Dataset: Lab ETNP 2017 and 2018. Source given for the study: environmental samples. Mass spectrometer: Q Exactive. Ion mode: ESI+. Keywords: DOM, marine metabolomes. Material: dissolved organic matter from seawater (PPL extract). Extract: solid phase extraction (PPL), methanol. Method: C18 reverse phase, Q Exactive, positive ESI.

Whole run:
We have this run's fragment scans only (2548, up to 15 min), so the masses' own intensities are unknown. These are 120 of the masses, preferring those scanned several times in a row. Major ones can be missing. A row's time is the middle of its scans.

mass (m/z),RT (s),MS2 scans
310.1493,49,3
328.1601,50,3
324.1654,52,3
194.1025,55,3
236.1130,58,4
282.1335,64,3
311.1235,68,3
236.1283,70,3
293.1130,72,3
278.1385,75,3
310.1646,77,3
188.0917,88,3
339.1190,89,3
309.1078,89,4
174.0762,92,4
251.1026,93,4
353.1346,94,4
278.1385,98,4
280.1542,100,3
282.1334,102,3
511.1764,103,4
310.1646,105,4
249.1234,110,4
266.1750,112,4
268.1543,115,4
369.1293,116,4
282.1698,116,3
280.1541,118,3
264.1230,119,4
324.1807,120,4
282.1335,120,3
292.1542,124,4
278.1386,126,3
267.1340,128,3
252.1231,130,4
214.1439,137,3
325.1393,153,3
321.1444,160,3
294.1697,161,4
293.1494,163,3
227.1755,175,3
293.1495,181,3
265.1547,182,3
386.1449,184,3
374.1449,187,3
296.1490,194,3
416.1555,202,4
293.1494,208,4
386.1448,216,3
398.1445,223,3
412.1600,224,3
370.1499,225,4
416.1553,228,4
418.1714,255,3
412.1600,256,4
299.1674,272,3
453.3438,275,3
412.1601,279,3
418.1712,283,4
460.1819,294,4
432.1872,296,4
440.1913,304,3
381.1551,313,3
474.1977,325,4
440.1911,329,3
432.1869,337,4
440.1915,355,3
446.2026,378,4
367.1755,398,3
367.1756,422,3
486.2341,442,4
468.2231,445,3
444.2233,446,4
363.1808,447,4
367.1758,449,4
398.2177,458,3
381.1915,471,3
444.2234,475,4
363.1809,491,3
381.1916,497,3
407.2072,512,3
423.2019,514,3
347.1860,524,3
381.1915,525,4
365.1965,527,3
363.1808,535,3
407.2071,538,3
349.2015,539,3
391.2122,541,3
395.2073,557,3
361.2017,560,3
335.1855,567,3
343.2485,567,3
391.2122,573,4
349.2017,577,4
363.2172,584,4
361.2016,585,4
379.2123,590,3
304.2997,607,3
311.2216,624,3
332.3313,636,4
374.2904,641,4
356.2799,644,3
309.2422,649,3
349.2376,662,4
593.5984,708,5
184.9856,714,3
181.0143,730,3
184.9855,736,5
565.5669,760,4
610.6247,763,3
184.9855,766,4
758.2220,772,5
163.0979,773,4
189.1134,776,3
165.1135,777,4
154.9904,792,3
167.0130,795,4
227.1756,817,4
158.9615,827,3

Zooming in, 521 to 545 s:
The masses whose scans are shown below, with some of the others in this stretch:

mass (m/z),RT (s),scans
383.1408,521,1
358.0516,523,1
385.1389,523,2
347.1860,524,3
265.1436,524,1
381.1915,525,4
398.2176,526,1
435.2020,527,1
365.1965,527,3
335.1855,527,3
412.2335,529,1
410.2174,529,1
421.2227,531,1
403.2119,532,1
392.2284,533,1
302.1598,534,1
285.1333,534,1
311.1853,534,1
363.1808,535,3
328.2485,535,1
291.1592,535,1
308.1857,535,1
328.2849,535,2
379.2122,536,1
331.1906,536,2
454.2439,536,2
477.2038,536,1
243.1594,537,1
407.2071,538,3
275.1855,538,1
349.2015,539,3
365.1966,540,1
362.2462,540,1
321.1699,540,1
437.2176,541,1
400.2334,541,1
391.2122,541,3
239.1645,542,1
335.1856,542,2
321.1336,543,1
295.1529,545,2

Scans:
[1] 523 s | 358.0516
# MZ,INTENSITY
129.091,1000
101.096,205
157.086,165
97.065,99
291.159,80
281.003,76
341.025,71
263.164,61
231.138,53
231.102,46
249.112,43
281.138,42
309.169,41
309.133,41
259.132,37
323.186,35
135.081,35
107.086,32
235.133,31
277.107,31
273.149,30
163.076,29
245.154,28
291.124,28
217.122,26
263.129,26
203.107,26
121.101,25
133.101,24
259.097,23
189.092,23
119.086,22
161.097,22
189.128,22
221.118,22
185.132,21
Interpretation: Small ions: 157.086 C8H13O3+, 129.091 C7H13O2+, 101.096 C6H13O+, 97.065 C6H9O+. Ranked ion formulas (unconfirmed): C14H17NO6PS+ 0.23; C15H17ClNO5S+ 0.14. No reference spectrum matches.

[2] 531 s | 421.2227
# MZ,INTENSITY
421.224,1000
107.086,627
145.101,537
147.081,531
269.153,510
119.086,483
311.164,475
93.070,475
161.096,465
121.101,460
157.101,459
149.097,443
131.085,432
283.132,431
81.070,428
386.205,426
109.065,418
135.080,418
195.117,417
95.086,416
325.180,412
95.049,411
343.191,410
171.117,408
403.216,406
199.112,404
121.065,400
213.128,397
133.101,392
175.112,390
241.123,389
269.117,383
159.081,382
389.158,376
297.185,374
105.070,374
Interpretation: Ion formula C23H33O7+; adduct and structure open. Estimated probability 1.00.
Peak formulas, by exact mass: 421.224 = C23H33O7+ precursor | 343.191 = C21H27O4+ (C2H6O3 lost) | 325.180 = C21H25O3+ | 311.164 = C20H23O3+ | 297.185 = C20H25O2+ | 269.153 = C18H21O2+ | 241.123 = C16H17O2+ | 213.128 = C15H17O+ | 199.112 = C14H15O+ | 195.117 = C15H15+ | 175.112 = C12H15O+ | 171.117 = C13H15+ | 161.096 = C11H13O+ | 159.081 = C11H11O+ | 157.101 = C12H13+ | 149.097 = C10H13O+ | 147.081 = C10H11O+ | 145.101 = C11H13+ | 135.080 = C9H11O+ | 133.101 = C10H13+ | 131.085 = C10H11+ | 121.101 = C9H13+ | 121.065 = C8H9O+ | 119.086 = C9H11+ | 109.065 = C7H9O+ | 107.086 = C8H11+ | 105.070 = C8H9+ | 95.086 = C7H11+ | 95.049 = C6H7O+ | 93.070 = C7H9+ | 81.070 = C6H9+

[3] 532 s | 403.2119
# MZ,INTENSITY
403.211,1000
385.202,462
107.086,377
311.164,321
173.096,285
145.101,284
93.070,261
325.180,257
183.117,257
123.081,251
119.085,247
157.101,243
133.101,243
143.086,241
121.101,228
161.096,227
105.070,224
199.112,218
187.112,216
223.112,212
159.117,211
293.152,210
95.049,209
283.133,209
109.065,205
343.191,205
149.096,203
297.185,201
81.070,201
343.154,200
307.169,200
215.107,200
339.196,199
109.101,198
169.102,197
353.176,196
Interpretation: Ion formula C23H31O6+; adduct and structure open. Estimated probability 0.99.
Peak formulas, by exact mass: 403.211 = C23H31O6+ precursor | 385.202 = C23H29O5+ (H2O lost) | 353.176 = C22H25O4+ | 343.191 = C21H27O4+ (C2H4O2 lost) | 343.154 = C20H23O5+ (C3H8O lost) | 339.196 = C22H27O3+ (CH2O2 + H2O lost) | 325.180 = C21H25O3+ (C2H6O3 lost) | 311.164 = C20H23O3+ (C3H8O3 lost) | 307.169 = C21H23O2+ | 297.185 = C20H25O2+ | 283.133 = C18H19O3+ | 223.112 = C16H15O+ | 215.107 = C14H15O2+ | 199.112 = C14H15O+ | 187.112 = C13H15O+ | 183.117 = C14H15+ | 173.096 = C12H13O+ | 169.102 = C13H13+ | 161.096 = C11H13O+ | 159.117 = C12H15+ | 157.101 = C12H13+ | 149.096 = C10H13O+ | 145.101 = C11H13+ | 143.086 = C11H11+ | 133.101 = C10H13+ | 123.081 = C8H11O+ | 121.101 = C9H13+ | 119.085 = C9H11+ | 109.101 = C8H13+ | 109.065 = C7H9O+ | 107.086 = C8H11+ | 105.070 = C8H9+ | 95.049 = C6H7O+ | 93.070 = C7H9+ | 81.070 = C6H9+

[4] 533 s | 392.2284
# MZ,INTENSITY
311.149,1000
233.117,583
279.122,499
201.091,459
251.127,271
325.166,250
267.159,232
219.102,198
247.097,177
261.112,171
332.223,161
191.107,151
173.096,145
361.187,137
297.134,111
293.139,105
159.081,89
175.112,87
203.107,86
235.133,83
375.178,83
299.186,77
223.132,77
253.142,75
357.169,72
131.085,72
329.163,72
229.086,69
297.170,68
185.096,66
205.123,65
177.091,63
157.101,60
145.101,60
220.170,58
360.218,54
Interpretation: Ion C18H34NO8+, likely [M+NH4]+ of C18H30O8; structure open. Estimated probability 0.97.
Peak formulas, by exact mass: 361.187 = C17H29O8+ (CH5N lost) | 325.166 = C17H25O6+ | 311.149 = C16H23O6+ | 299.186 = C16H27O5+ (C2H7NO3 lost) | 297.170 = C16H25O5+ | 297.134 = C15H21O6+ | 293.139 = C16H21O5+ | 279.122 = C15H19O5+ | 267.159 = C15H23O4+ | 261.112 = C15H17O4+ | 205.123 = C13H17O2+ | 203.107 = C13H15O2+ | 201.091 = C13H13O2+ | 191.107 = C12H15O2+ | 185.096 = C13H13O+ | 177.091 = C11H13O2+ | 175.112 = C12H15O+ | 173.096 = C12H13O+ | 159.081 = C11H11O+ | 157.101 = C12H13+ | 145.101 = C11H13+ | 131.085 = C10H11+
Ranked candidates for C18H30O8 [M+NH4]+: tetramethyl decane-1,1,10,10-tetracarboxylate, COC(=O)C(CCCCCCCCC(C(=O)OC)C(=O)OC)C(=O)OC (0.10) | tetramethyl decane-1,5,6,10-tetracarboxylate, COC(=O)CCCCC(C(=O)OC)C(CCCCC(=O)OC)C(=O)OC (0.05) | something else (0.85)

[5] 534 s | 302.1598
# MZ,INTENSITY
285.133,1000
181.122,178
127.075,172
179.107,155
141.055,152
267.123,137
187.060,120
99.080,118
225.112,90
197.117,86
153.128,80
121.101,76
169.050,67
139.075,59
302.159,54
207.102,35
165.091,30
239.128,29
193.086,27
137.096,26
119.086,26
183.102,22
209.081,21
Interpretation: Ion C14H24NO6+, likely [M+NH4]+ of C14H20O6; structure open. Estimated probability 0.99.
Peak formulas, by exact mass: 302.159 = C14H24NO6+ precursor | 285.133 = C14H21O6+ (NH3 lost) | 267.123 = C14H19O5+ (H2O + NH3 lost) | 225.112 = C12H17O4+ (C2H7NO2 lost) | 197.117 = C11H17O3+ | 187.060 = C8H11O5+ | 181.122 = C11H17O2+ | 179.107 = C11H15O2+ | 169.050 = C8H9O4+ | 153.128 = C10H17O+ | 141.055 = C7H9O3+ | 139.075 = C8H11O2+ | 127.075 = C7H11O2+ | 121.101 = C9H13+ | 99.080 = C6H11O+

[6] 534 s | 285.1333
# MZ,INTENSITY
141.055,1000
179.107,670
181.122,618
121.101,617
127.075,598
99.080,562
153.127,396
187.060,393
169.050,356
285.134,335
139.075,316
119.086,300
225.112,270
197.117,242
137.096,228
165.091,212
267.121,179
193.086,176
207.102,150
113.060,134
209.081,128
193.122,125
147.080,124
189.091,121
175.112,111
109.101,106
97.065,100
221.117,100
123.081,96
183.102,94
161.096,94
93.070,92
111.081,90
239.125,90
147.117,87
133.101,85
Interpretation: Comes out with scan 5, and the two masses fit one molecule, C14H20O6, as [M+NH4]+ there and [M+H]+ here. The ion is then C14H21O6+.
Peak formulas, by exact mass: 285.134 = C14H21O6+ precursor | 225.112 = C12H17O4+ (C2H4O2 lost) | 221.117 = C13H17O3+ (CH2O2 + H2O lost) | 209.081 = C11H13O4+ (C3H8O2 lost) | 207.102 = C12H15O3+ (C2H6O3 lost) | 197.117 = C11H17O3+ (C3H4O3 lost) | 193.122 = C12H17O2+ (C2H4O4 lost) | 193.086 = C11H13O3+ (C3H8O3 lost) | 189.091 = C12H13O2+ | 187.060 = C8H11O5+ (C6H10O lost) | 183.102 = C10H15O3+ | 181.122 = C11H17O2+ | 179.107 = C11H15O2+ | 175.112 = C12H15O+ | 169.050 = C8H9O4+ | 165.091 = C10H13O2+ | 161.096 = C11H13O+ | 153.127 = C10H17O+ | 147.117 = C11H15+ | 147.080 = C10H11O+ | 141.055 = C7H9O3+ | 139.075 = C8H11O2+ | 137.096 = C9H13O+ | 133.101 = C10H13+ | 127.075 = C7H11O2+ | 123.081 = C8H11O+ | 121.101 = C9H13+ | 119.086 = C9H11+ | 113.060 = C6H9O2+ | 111.081 = C7H11O+ | 109.101 = C8H13+ | 99.080 = C6H11O+ | 97.065 = C6H9O+ | 93.070 = C7H9+

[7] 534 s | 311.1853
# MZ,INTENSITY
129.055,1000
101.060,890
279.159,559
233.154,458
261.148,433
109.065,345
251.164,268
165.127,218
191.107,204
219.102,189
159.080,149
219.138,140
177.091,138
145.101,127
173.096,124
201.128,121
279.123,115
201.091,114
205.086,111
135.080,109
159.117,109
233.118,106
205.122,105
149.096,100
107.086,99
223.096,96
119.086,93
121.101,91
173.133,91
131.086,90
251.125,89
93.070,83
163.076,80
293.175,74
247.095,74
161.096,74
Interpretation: Ion formula C17H27O5+; adduct and structure open. Estimated probability 0.91.
Peak formulas, by exact mass: 293.175 = C17H25O4+ (H2O lost) | 279.159 = C16H23O4+ (CH4O lost) | 261.148 = C16H21O3+ | 251.164 = C15H23O3+ (C2H4O2 lost) | 233.154 = C15H21O2+ (C2H6O3 lost) | 233.118 = C14H17O3+ | 223.096 = C12H15O4+ (C5H12O lost) | 219.138 = C14H19O2+ (C3H8O3 lost) | 205.122 = C13H17O2+ | 201.128 = C14H17O+ | 191.107 = C12H15O2+ | 177.091 = C11H13O2+ | 173.133 = C13H17+ | 165.127 = C11H17O+ | 163.076 = C10H11O2+ | 161.096 = C11H13O+ | 159.117 = C12H15+ | 159.080 = C11H11O+ | 149.096 = C10H13O+ | 145.101 = C11H13+ | 135.080 = C9H11O+ | 131.086 = C10H11+ | 129.055 = C6H9O3+ | 121.101 = C9H13+ | 119.086 = C9H11+ | 109.065 = C7H9O+ | 107.086 = C8H11+ | 101.060 = C5H9O2+ | 93.070 = C7H9+

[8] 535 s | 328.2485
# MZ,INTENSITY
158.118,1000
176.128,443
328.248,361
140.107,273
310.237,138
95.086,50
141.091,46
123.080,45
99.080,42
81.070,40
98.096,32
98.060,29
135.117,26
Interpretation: [M+H]+ of C18H33NO4; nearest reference CC(C)CC1NC(=O)CCCCCCCC(C)OC(=O)CC1O, or a close isomer.
Peak formulas, by exact mass: 328.248 = C18H34NO4+ precursor | 310.237 = C18H32NO3+ (H2O lost) | 176.128 = C8H18NO3+ | 158.118 = C8H16NO2+ | 140.107 = C8H14NO+ | 135.117 = C10H15+ | 123.080 = C8H11O+

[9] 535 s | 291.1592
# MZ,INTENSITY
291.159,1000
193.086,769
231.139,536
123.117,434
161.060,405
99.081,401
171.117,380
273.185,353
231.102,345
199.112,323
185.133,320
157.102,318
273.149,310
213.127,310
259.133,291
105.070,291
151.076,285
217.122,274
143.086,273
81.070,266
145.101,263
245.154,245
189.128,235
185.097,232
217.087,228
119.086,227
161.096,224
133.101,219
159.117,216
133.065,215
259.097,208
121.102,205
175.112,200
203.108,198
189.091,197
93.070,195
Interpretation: Ion formula C17H23O4+; adduct and structure open. Estimated probability 1.00.
Peak formulas, by exact mass: 291.159 = C17H23O4+ precursor | 273.149 = C17H21O3+ (H2O lost) | 259.133 = C16H19O3+ (CH4O lost) | 245.154 = C16H21O2+ (CH2O2 lost) | 231.139 = C15H19O2+ (C2H4O2 lost) | 231.102 = C14H15O3+ (C3H8O lost) | 217.122 = C14H17O2+ (C3H6O2 lost) | 217.087 = C13H13O3+ (C4H10O lost) | 213.127 = C15H17O+ (C2H6O3 lost) | 203.108 = C13H15O2+ (C4H8O2 lost) | 199.112 = C14H15O+ (C3H8O3 lost) | 193.086 = C11H13O3+ (C6H10O lost) | 189.128 = C13H17O+ | 189.091 = C12H13O2+ | 185.133 = C14H17+ | 185.097 = C13H13O+ | 175.112 = C12H15O+ | 171.117 = C13H15+ | 161.096 = C11H13O+ | 161.060 = C10H9O2+ | 159.117 = C12H15+ | 157.102 = C12H13+ | 151.076 = C9H11O2+ | 145.101 = C11H13+ | 143.086 = C11H11+ | 133.101 = C10H13+ | 133.065 = C9H9O+ | 123.117 = C9H15+ | 121.102 = C9H13+ | 119.086 = C9H11+ | 105.070 = C8H9+ | 99.081 = C6H11O+ | 93.070 = C7H9+ | 81.070 = C6H9+

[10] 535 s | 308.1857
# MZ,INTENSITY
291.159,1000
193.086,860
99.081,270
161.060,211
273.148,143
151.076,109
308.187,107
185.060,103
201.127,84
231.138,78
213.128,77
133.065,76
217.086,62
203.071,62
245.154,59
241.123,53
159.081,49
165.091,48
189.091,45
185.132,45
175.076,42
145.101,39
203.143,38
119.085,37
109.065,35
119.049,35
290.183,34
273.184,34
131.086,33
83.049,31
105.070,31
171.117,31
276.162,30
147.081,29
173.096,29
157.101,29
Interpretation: Ion C17H26NO4+, likely [M+NH4]+ of C17H22O4; structure open. Estimated probability 0.99.
Peak formulas, by exact mass: 308.187 = C17H26NO4+ precursor | 291.159 = C17H23O4+ (NH3 lost) | 273.148 = C17H21O3+ (H2O + NH3 lost) | 245.154 = C16H21O2+ (CH5NO2 lost) | 241.123 = C16H17O2+ | 231.138 = C15H19O2+ (C2H7NO2 lost) | 213.128 = C15H17O+ | 201.127 = C14H17O+ | 193.086 = C11H13O3+ | 189.091 = C12H13O2+ | 185.132 = C14H17+ | 175.076 = C11H11O2+ | 165.091 = C10H13O2+ | 161.060 = C10H9O2+ | 159.081 = C11H11O+ | 151.076 = C9H11O2+ | 133.065 = C9H9O+ | 99.081 = C6H11O+

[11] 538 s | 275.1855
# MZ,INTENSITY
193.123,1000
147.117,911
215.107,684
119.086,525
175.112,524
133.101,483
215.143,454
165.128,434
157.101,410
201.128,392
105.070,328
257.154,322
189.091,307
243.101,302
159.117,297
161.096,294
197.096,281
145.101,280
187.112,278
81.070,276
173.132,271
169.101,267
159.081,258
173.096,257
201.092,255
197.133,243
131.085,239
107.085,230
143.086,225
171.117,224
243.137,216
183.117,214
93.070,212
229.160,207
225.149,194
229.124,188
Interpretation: Ion C14H27O5+, likely [M+H]+ of C14H26O5; structure open. Estimated probability 0.89.
Peak formulas, by exact mass: 225.149 = C13H21O3+ | 193.123 = C12H17O2+ | 187.112 = C13H15O+ | 175.112 = C12H15O+ | 173.132 = C13H17+ | 173.096 = C12H13O+ | 171.117 = C13H15+ | 165.128 = C11H17O+ | 161.096 = C11H13O+ | 159.117 = C12H15+ | 159.081 = C11H11O+ | 157.101 = C12H13+ | 147.117 = C11H15+ | 145.101 = C11H13+ | 143.086 = C11H11+ | 133.101 = C10H13+ | 131.085 = C10H11+ | 119.086 = C9H11+ | 107.085 = C8H11+ | 105.070 = C8H9+ | 93.070 = C7H9+ | 81.070 = C6H9+

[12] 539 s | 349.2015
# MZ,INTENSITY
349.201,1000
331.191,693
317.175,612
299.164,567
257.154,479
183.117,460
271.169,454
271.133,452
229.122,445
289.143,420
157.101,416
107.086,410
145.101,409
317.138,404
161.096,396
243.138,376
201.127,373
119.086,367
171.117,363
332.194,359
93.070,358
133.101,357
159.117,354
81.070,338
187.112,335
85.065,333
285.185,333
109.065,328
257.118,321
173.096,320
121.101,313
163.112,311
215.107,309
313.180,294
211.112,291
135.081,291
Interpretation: Ion formula C20H29O5+; adduct and structure open. Estimated probability 1.00.
Peak formulas, by exact mass: 349.201 = C20H29O5+ precursor | 331.191 = C20H27O4+ (H2O lost) | 317.175 = C19H25O4+ (CH4O lost) | 313.180 = C20H25O3+ (2 H2O lost) | 299.164 = C19H23O3+ | 289.143 = C17H21O4+ (C3H8O lost) | 285.185 = C19H25O2+ (CH2O2 + H2O lost) | 271.169 = C18H23O2+ (C2H6O3 lost) | 271.133 = C17H19O3+ | 257.154 = C17H21O2+ (C3H8O3 lost) | 243.138 = C16H19O2+ | 229.122 = C15H17O2+ | 215.107 = C14H15O2+ | 201.127 = C14H17O+ | 187.112 = C13H15O+ | 183.117 = C14H15+ | 173.096 = C12H13O+ | 171.117 = C13H15+ | 163.112 = C11H15O+ | 161.096 = C11H13O+ | 159.117 = C12H15+ | 157.101 = C12H13+ | 145.101 = C11H13+ | 135.081 = C9H11O+ | 133.101 = C10H13+ | 121.101 = C9H13+ | 119.086 = C9H11+ | 109.065 = C7H9O+ | 107.086 = C8H11+ | 93.070 = C7H9+ | 85.065 = C5H9O+ | 81.070 = C6H9+

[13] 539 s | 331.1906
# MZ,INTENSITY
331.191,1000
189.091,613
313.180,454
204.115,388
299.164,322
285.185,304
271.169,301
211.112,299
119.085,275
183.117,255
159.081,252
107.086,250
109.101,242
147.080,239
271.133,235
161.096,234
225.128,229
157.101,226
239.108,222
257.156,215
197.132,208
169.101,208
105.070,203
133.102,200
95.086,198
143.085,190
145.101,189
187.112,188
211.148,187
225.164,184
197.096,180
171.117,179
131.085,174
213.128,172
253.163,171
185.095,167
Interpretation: Ion formula C20H27O4+; adduct and structure open. Estimated probability 1.00.
Peak formulas, by exact mass: 331.191 = C20H27O4+ precursor | 313.180 = C20H25O3+ (H2O lost) | 299.164 = C19H23O3+ (CH4O lost) | 285.185 = C19H25O2+ (CH2O2 lost) | 271.169 = C18H23O2+ (C2H4O2 lost) | 271.133 = C17H19O3+ (C3H8O lost) | 225.164 = C17H21+ | 225.128 = C16H17O+ | 213.128 = C15H17O+ | 211.148 = C16H19+ | 211.112 = C15H15O+ | 204.115 = C13H16O2+• | 197.132 = C15H17+ | 197.096 = C14H13O+ | 189.091 = C12H13O2+ | 187.112 = C13H15O+ | 185.095 = C13H13O+ | 183.117 = C14H15+ | 171.117 = C13H15+ | 169.101 = C13H13+ | 161.096 = C11H13O+ | 159.081 = C11H11O+ | 157.101 = C12H13+ | 147.080 = C10H11O+ | 145.101 = C11H13+ | 143.085 = C11H11+ | 133.102 = C10H13+ | 131.085 = C10H11+ | 119.085 = C9H11+ | 109.101 = C8H13+ | 107.086 = C8H11+ | 105.070 = C8H9+ | 95.086 = C7H11+

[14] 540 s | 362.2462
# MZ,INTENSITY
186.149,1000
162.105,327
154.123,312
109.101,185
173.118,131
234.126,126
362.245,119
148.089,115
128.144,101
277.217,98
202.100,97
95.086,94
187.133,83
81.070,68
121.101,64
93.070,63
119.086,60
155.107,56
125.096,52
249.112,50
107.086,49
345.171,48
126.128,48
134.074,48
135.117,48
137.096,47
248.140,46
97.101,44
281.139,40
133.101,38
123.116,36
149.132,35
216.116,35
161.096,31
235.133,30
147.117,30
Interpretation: Small ions: 173.118 C9H17O3+, 155.107 C9H15O2+, 154.123 C9H16NO+, 128.144 C8H18N+, 125.096 C8H13O+, 121.101 C9H13+, 119.086 C9H11+, 109.101 C8H13+, 95.086 C7H11+, 93.070 C7H9+, 81.070 C6H9+. No formula scored well. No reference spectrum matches.

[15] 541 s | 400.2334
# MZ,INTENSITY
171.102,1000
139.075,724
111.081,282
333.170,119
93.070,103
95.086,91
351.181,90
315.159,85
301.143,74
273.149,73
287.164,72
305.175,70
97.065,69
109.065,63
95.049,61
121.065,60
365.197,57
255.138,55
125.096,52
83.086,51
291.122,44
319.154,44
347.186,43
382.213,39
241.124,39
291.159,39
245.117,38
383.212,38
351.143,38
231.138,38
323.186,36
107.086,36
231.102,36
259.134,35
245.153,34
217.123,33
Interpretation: Ion C20H34NO7+, likely [M+NH4]+ of C20H30O7; structure open. Estimated probability 0.98.
Peak formulas, by exact mass: 365.197 = C20H29O6+ (H2O + NH3 lost) | 351.181 = C19H27O6+ | 347.186 = C20H27O5+ (2 H2O + NH3 lost) | 333.170 = C19H25O5+ | 319.154 = C18H23O5+ | 315.159 = C19H23O4+ | 305.175 = C18H25O4+ | 301.143 = C18H21O4+ | 287.164 = C18H23O3+ | 273.149 = C17H21O3+ | 255.138 = C17H19O2+ | 171.102 = C9H15O3+ | 139.075 = C8H11O2+ | 125.096 = C8H13O+ | 121.065 = C8H9O+ | 111.081 = C7H11O+ | 109.065 = C7H9O+ | 97.065 = C6H9O+ | 95.086 = C7H11+ | 95.049 = C6H7O+ | 93.070 = C7H9+ | 83.086 = C6H11+

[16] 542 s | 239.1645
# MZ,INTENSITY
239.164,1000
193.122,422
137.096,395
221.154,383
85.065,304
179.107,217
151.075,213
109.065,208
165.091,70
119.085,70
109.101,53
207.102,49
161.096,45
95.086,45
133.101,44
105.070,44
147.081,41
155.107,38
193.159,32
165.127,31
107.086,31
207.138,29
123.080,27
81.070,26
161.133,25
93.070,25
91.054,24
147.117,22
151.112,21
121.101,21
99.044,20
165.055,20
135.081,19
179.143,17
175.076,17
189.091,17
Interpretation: Ion formula C14H23O3+; adduct and structure open. Estimated probability 1.00.
Peak formulas, by exact mass: 239.164 = C14H23O3+ precursor | 221.154 = C14H21O2+ (H2O lost) | 207.138 = C13H19O2+ (CH4O lost) | 193.159 = C13H21O+ (CH2O2 lost) | 193.122 = C12H17O2+ (C2H6O lost) | 179.143 = C12H19O+ (C2H4O2 lost) | 179.107 = C11H15O2+ (C3H8O lost) | 165.127 = C11H17O+ (C3H6O2 lost) | 165.091 = C10H13O2+ (C4H10O lost) | 161.133 = C12H17+ (C2H6O3 lost) | 161.096 = C11H13O+ | 155.107 = C9H15O2+ (C5H8O lost) | 151.112 = C10H15O+ (C4H8O2 lost) | 151.075 = C9H11O2+ (C5H12O lost) | 147.117 = C11H15+ (C3H8O3 lost) | 137.096 = C9H13O+ | 135.081 = C9H11O+ | 133.101 = C10H13+ | 123.080 = C8H11O+ | 121.101 = C9H13+ | 119.085 = C9H11+ | 109.101 = C8H13+ | 109.065 = C7H9O+ | 107.086 = C8H11+ | 105.070 = C8H9+ | 99.044 = C5H7O2+ | 95.086 = C7H11+ | 93.070 = C7H9+ | 91.054 = C7H7+ | 85.065 = C5H9O+ | 81.070 = C6H9+

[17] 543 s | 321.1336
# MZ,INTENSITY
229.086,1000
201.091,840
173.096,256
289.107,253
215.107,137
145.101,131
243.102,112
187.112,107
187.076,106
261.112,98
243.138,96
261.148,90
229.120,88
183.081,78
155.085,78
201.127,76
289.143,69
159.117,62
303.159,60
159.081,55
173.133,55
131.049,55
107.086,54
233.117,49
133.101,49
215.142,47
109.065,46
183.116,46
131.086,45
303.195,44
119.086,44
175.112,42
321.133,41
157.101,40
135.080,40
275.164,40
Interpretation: Ion C17H21O6+, likely [M+H]+ of C17H20O6; structure open. Estimated probability 0.86.
Peak formulas, by exact mass: 321.133 = C17H21O6+ precursor | 289.107 = C16H17O5+ (CH4O lost) | 261.112 = C15H17O4+ (C2H4O2 lost) | 243.138 = C16H19O2+ (CH2O4 lost) | 243.102 = C15H15O3+ (C2H6O3 lost) | 233.117 = C14H17O3+ (C3H4O3 lost) | 229.086 = C14H13O3+ (C3H8O3 lost) | 215.142 = C15H19O+ | 215.107 = C14H15O2+ | 201.127 = C14H17O+ | 201.091 = C13H13O2+ | 187.112 = C13H15O+ | 187.076 = C12H11O2+ | 183.116 = C14H15+ | 183.081 = C13H11O+ | 175.112 = C12H15O+ | 173.133 = C13H17+ | 173.096 = C12H13O+ | 159.117 = C12H15+ | 159.081 = C11H11O+ | 157.101 = C12H13+ | 155.085 = C12H11+ | 145.101 = C11H13+ | 133.101 = C10H13+ | 131.086 = C10H11+ | 131.049 = C9H7O+ | 119.086 = C9H11+ | 109.065 = C7H9O+ | 107.086 = C8H11+

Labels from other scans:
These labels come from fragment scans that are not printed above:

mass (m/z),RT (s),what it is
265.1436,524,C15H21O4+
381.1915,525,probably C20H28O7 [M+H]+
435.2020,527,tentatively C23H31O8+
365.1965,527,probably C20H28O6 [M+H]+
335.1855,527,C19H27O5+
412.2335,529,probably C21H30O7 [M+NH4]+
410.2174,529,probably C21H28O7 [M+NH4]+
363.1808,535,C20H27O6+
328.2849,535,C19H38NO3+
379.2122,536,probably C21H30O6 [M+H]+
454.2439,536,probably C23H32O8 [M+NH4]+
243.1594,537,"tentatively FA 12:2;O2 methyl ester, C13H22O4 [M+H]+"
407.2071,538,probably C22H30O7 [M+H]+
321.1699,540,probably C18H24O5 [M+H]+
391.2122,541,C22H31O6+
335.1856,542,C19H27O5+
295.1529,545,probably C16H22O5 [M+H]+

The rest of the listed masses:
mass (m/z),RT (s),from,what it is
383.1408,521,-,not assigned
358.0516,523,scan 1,not assigned
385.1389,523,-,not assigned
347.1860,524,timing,probably [M+H-H2O]+ of the molecule that gives 365.1965 (C20H28O6)
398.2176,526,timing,probably [M+NH4]+ of the molecule that gives 381.1915 (C20H28O7)
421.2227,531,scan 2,C23H33O7+
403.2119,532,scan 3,C23H31O6+
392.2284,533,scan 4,probably C18H30O8 [M+NH4]+
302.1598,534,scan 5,probably C14H20O6 [M+NH4]+
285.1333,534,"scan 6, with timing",probably [M+H]+ of the molecule that gives 302.1598 (C14H20O6)
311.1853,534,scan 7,C17H27O5+
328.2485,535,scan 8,"tentatively CC(C)CC1NC(=O)CCCCCCCC(C)OC(=O)CC1O or an isomer, C18H33NO4 [M+H]+"
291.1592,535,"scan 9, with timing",probably [M+H]+ of the molecule that gives 308.1857 (C17H22O4)
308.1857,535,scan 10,probably C17H22O4 [M+NH4]+
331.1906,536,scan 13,C20H27O4+
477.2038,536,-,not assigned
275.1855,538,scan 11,probably C14H26O5 [M+H]+
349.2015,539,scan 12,C20H29O5+
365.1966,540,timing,probably [M+H-H2O]+ of the molecule that gives 400.2334 (C20H30O7)
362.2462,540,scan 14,not assigned
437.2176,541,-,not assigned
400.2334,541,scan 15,probably C20H30O7 [M+NH4]+
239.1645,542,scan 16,C14H23O3+
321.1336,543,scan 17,probably C17H20O6 [M+H]+

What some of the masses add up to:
- At 525 s, 2 masses probably come from one molecule, C20H28O7: 381.1915 [M+H]+ and 398.2176 [M+NH4]+.
- At 527 s, 2 masses probably come from one molecule, C20H28O6: 365.1965 [M+H]+ and 347.1860 [M+H-H2O]+.
- At 534 s, 2 masses probably come from one molecule, C14H20O6: 302.1598 [M+NH4]+ and 285.1333 [M+H]+.
- At 535 s, 2 masses probably come from one molecule, C17H22O4: 308.1857 [M+NH4]+ and 291.1592 [M+H]+.
- At 541 s, 2 masses probably come from one molecule, C20H30O7: 400.2334 [M+NH4]+ and 365.1966 [M+H-H2O]+.